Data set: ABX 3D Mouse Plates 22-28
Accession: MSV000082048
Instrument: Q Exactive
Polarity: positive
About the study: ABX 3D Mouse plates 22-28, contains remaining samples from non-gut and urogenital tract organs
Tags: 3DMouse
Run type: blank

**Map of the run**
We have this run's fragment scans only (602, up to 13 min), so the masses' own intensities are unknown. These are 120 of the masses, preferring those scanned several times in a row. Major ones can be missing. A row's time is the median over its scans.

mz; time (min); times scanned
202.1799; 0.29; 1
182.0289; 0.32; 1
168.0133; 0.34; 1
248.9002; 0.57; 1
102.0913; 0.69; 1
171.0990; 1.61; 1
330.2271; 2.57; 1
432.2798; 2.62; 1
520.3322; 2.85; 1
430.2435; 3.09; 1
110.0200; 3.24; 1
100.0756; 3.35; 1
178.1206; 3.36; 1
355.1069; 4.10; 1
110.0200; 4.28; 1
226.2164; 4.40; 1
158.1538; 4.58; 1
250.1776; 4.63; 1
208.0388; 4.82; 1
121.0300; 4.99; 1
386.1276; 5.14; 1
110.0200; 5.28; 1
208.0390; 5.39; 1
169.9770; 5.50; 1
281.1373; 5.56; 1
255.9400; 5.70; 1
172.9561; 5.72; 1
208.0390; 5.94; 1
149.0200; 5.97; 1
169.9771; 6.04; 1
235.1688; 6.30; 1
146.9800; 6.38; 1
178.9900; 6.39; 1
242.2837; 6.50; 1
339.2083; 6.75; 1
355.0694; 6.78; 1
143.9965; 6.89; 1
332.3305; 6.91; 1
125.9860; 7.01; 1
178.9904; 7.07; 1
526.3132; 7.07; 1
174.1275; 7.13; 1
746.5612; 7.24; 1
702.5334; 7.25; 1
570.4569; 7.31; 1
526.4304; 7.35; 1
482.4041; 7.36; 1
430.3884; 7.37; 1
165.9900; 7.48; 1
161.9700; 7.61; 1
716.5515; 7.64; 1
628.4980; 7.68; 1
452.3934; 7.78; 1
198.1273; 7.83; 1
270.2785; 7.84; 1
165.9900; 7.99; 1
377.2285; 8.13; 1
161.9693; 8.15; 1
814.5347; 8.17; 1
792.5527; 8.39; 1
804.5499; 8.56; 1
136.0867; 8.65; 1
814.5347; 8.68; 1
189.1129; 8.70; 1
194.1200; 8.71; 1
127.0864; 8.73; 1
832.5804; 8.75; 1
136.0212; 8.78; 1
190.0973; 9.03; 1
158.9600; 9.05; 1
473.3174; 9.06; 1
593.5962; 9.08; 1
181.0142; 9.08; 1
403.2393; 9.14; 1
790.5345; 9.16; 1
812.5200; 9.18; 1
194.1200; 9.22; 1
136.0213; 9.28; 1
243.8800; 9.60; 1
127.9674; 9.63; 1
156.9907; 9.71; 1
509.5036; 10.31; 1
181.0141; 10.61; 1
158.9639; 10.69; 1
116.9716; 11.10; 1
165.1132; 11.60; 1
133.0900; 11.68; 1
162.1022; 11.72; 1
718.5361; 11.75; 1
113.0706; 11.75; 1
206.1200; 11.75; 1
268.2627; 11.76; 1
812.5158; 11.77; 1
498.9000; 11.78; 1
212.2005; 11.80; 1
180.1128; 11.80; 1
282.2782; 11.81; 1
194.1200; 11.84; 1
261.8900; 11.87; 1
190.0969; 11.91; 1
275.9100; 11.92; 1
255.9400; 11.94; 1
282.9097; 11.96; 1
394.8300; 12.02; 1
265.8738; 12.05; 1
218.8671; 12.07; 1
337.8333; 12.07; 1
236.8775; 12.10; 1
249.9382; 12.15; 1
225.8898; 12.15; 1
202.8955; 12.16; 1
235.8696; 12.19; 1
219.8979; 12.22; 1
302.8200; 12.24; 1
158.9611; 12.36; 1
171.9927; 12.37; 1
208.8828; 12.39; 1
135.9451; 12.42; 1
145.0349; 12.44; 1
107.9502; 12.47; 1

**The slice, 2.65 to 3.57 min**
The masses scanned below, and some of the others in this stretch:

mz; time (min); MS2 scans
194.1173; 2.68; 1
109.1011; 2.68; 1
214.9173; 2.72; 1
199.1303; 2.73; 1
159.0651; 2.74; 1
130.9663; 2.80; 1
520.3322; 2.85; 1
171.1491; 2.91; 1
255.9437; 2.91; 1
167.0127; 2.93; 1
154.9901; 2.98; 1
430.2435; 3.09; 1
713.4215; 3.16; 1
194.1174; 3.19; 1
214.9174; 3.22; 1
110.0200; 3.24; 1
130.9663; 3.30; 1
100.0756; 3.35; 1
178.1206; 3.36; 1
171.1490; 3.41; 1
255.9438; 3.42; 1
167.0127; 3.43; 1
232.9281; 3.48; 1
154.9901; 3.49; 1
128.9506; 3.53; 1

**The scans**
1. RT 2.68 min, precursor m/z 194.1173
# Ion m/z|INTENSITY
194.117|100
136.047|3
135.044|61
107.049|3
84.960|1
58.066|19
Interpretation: Tentatively (4-carboxyphenyl)methyl-trimethylazanium, C[N+](C)(C)Cc1ccc(C(=O)O)cc1 (C11H16NO2, [M]+). Estimated probability 0.58.
Fragment ions:
  58.066 = C3H8N+ loss of C8H8O2
  107.049 = C7H7O+ loss of C4H9NO
  135.044 = C8H7O2+ loss of C3H9N
  194.117 = C11H16NO2+ (precursor)
Candidates for C11H16NO2 [M]+, with the chance of each:
  (4-carboxyphenyl)methyl-trimethylazanium, C[N+](C)(C)Cc1ccc(C(=O)O)cc1 (58%)
  (3-carboxyphenyl)methyl-trimethylazanium, C[N+](C)(C)Cc1cccc(C(=O)O)c1 (6%)
  other (36%)

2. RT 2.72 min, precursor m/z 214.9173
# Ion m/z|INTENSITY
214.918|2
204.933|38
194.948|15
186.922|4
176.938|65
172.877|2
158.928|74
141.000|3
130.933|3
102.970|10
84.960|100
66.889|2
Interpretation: Likely inorganic or metal-containing ion. Estimated probability 0.80.

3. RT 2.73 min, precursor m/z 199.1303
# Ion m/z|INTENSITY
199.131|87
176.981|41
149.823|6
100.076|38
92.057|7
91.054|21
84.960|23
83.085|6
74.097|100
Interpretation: Tentative composition C14H16N+. What was isolated is the M+1 isotope of that ion.

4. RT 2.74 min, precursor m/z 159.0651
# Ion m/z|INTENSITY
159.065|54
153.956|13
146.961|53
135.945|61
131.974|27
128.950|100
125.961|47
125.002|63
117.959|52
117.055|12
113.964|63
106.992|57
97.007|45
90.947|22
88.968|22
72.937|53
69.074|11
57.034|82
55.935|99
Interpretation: Tentative composition C7H11O4+. A better scan would help confirm this. Much of the strong signal is not assigned to this ion.

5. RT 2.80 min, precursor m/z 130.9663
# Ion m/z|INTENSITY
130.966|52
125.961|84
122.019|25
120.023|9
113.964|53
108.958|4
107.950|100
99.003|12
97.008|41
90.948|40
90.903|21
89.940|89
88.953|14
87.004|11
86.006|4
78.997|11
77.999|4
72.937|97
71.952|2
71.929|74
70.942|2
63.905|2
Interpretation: Probably not a sample metabolite as such: iron adduct ion, FeC2H5NO2+. Estimated probability 0.97.

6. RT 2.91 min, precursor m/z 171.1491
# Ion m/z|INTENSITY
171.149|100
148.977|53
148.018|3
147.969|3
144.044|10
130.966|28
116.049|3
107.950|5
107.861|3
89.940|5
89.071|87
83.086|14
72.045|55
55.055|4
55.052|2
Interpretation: Tentatively 3-Cyclohexyl-1,1-dimethylurea, CN(C)C(=O)NC1CCCCC1 (C9H18N2O, [M+H]+). Estimated probability 0.59.
Fragment ions:
  55.055 = C4H7+ loss of C5H12N2O
  72.045 = C3H6NO+ loss of C6H13N
  83.086 = C6H11+ loss of C3H8N2O
  89.071 = C3H9N2O+ loss of C6H10
  171.149 = C9H19N2O+ (precursor)
Candidates for C9H18N2O [M+H]+, with the chance of each:
  3-Cyclohexyl-1,1-dimethylurea, CN(C)C(=O)NC1CCCCC1 (59%)
  other (41%)

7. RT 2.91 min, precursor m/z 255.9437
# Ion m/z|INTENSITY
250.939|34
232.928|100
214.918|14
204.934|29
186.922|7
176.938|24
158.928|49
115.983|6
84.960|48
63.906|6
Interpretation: Likely inorganic or metal-containing ion. Estimated probability 0.80.

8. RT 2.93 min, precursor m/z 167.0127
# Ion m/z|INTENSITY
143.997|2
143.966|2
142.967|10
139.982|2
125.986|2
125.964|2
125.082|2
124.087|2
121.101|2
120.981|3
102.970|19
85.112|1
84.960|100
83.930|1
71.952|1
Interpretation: Probably not a sample metabolite as such: calcium adduct ion, CaC5H7N2O2+. Estimated probability 0.86.

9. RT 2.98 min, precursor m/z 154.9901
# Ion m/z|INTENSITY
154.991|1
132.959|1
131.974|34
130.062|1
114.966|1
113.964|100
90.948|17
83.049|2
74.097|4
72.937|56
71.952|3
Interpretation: Likely inorganic or metal-containing ion. Estimated probability 0.80.

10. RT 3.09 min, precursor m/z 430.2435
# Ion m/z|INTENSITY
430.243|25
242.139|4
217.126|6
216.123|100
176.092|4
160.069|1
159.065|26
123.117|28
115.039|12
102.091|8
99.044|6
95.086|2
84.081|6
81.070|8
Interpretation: [M+H]+ of C21H35NO8, probably COC(=O)CCC(=O)OCCN1C(C)(C)CC(OC(=O)CCC(=O)OC)CC1(C)C. Estimated probability 0.78.
Fragment ions:
  81.070 = C6H9+
  84.081 = C5H10N+ tetrahydropyridinium (piperidine type)
  99.044 = C5H7O2+
  102.091 = C5H12NO+
  115.039 = C5H7O3+ (piece *C(=O)CCC(=O)OC)
  123.117 = C9H15+
  159.065 = C7H11O4+ (piece *CCOC(=O)CCC(=O)OC)
  176.092 = C7H14NO4+
  216.123 = C10H18NO4+
  430.243 = C21H36NO8+ (precursor)
Candidates for C21H35NO8 [M+H]+, with the chance of each:
  COC(=O)CCC(=O)OCCN1C(C)(C)CC(OC(=O)CCC(=O)OC)CC1(C)C (78%)
  other (22%)

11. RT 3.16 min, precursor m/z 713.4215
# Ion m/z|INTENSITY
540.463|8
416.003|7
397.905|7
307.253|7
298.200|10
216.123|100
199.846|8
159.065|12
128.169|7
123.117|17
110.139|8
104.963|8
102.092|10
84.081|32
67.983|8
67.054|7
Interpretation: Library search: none. Candidate ion formulas, none certain: C36H61N2O12+ 0.10.

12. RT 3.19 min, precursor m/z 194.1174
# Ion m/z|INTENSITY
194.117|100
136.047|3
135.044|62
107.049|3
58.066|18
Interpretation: Tentatively (4-carboxyphenyl)methyl-trimethylazanium, C[N+](C)(C)Cc1ccc(C(=O)O)cc1 (C11H16NO2, [M]+). Estimated probability 0.58.
Fragment ions:
  58.066 = C3H8N+ loss of C8H8O2
  107.049 = C7H7O+ loss of C4H9NO
  135.044 = C8H7O2+ loss of C3H9N
  194.117 = C11H16NO2+ (precursor)
Candidates for C11H16NO2 [M]+, with the chance of each:
  (4-carboxyphenyl)methyl-trimethylazanium, C[N+](C)(C)Cc1ccc(C(=O)O)cc1 (58%)
  (3-carboxyphenyl)methyl-trimethylazanium, C[N+](C)(C)Cc1cccc(C(=O)O)c1 (6%)
  other (36%)

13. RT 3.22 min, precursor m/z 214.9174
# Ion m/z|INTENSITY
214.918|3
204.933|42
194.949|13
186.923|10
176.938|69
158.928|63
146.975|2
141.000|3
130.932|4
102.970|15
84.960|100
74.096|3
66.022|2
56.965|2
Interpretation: Likely inorganic or metal-containing ion. Estimated probability 0.80.

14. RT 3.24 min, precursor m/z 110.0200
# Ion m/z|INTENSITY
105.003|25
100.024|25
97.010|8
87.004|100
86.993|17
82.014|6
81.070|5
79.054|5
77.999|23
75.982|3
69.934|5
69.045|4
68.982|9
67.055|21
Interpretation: Likely inorganic or metal-containing ion. Estimated probability 0.65.

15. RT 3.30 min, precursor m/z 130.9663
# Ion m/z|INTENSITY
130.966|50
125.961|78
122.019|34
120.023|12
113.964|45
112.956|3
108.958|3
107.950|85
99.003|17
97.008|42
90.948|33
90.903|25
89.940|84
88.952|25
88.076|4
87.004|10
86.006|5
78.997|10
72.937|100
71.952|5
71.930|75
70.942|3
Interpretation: Probably not a sample metabolite as such: iron adduct ion, FeC2H5NO2+. Estimated probability 0.97.

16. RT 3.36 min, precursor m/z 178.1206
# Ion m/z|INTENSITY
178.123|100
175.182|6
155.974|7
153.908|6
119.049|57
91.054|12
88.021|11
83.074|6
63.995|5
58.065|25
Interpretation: Likely formula C11H15NO ([M+H]+, ion C11H16NO+). Estimated probability 0.78.
Fragment ions:
  58.065 = C3H8N+ loss of C8H8O
  91.054 = C7H7+ loss of C4H9NO
  119.049 = C8H7O+ loss of C3H9N
  178.123 = C11H16NO+ (precursor)

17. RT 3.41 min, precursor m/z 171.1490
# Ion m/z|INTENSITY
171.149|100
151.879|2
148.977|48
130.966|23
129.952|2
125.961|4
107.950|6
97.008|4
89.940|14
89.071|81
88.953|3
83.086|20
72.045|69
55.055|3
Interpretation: Tentatively 3-Cyclohexyl-1,1-dimethylurea, CN(C)C(=O)NC1CCCCC1 (C9H18N2O, [M+H]+). Estimated probability 0.59.
Fragment ions:
  72.045 = C3H6NO+ loss of C6H13N
  83.086 = C6H11+ loss of C3H8N2O
  89.071 = C3H9N2O+ loss of C6H10
  171.149 = C9H19N2O+ (precursor)
Candidates for C9H18N2O [M+H]+, with the chance of each:
  3-Cyclohexyl-1,1-dimethylurea, CN(C)C(=O)NC1CCCCC1 (59%)
  other (41%)

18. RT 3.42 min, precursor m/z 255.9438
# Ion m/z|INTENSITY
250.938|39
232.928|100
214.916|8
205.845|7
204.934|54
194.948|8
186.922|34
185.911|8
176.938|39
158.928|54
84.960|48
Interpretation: Likely inorganic or metal-containing ion. Estimated probability 0.80.

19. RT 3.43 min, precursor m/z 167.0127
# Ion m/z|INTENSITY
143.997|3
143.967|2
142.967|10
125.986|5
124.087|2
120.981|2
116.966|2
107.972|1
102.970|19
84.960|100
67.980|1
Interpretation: Probably not a sample metabolite as such: calcium adduct ion, CaC5H7N2O2+. Estimated probability 0.86.

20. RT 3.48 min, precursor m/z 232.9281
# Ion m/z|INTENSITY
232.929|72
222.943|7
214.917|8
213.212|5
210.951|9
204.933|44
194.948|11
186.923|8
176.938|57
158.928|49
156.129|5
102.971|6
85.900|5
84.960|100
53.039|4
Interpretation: Likely inorganic or metal-containing ion. Estimated probability 0.80.

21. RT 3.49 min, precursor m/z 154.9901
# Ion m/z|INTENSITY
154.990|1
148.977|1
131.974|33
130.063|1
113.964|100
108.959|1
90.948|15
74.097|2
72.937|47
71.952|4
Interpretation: Likely inorganic or metal-containing ion. Estimated probability 0.80.

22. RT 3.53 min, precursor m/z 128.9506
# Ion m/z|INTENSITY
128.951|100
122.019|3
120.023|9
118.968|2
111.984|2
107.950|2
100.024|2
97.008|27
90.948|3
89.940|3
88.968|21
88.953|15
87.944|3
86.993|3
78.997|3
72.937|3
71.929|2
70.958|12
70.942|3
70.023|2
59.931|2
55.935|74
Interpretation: Likely inorganic or metal-containing ion. Estimated probability 0.80.

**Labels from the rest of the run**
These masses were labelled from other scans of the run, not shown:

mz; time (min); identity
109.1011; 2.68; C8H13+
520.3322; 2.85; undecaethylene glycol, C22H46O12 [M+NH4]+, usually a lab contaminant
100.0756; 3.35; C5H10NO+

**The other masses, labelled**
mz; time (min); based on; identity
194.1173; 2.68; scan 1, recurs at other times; tentatively (4-carboxyphenyl)methyl-trimethylazanium, C11H16NO2 [M]+, usually a lab contaminant (perhaps background, or a peak's tail)
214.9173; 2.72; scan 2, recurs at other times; probably an inorganic or metal-containing ion (perhaps background, or a peak's tail)
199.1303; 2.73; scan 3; perhaps an isotope peak of C14H16N+
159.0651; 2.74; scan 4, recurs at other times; tentatively C7H11O4+ (the spectrum may be mixed) (perhaps background, or a peak's tail)
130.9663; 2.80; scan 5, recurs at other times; probably an iron adduct ion (perhaps background, or a peak's tail)
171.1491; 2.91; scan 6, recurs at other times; tentatively 3-Cyclohexyl-1,1-dimethylurea, C9H18N2O [M+H]+ (perhaps background, or a peak's tail)
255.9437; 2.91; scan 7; probably an inorganic or metal-containing ion
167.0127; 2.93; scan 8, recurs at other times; probably a calcium adduct ion (perhaps background, or a peak's tail)
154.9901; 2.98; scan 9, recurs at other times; probably an inorganic or metal-containing ion (perhaps background, or a peak's tail)
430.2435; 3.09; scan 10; likely COC(=O)CCC(=O)OCCN1C(C)(C)CC(OC(=O)CCC(=O)OC)CC1(C)C, C21H35NO8 [M+H]+, usually a lab contaminant
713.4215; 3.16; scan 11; unassigned
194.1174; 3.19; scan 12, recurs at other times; tentatively (4-carboxyphenyl)methyl-trimethylazanium, C11H16NO2 [M]+, usually a lab contaminant (perhaps background, or a peak's tail)
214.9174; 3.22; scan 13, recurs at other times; probably an inorganic or metal-containing ion (perhaps background, or a peak's tail)
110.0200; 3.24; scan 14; probably an inorganic or metal-containing ion
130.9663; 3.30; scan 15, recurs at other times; probably an iron adduct ion (perhaps background, or a peak's tail)
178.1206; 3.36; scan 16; probably C11H15NO [M+H]+
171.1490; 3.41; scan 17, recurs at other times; tentatively 3-Cyclohexyl-1,1-dimethylurea, C9H18N2O [M+H]+ (perhaps background, or a peak's tail)
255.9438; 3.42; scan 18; probably an inorganic or metal-containing ion
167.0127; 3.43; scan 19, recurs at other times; probably a calcium adduct ion (perhaps background, or a peak's tail)
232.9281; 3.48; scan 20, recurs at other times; probably an inorganic or metal-containing ion (perhaps background, or a peak's tail)
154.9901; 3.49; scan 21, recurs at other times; probably an inorganic or metal-containing ion (perhaps background, or a peak's tail)
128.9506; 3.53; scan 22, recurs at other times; probably an inorganic or metal-containing ion (perhaps background, or a peak's tail)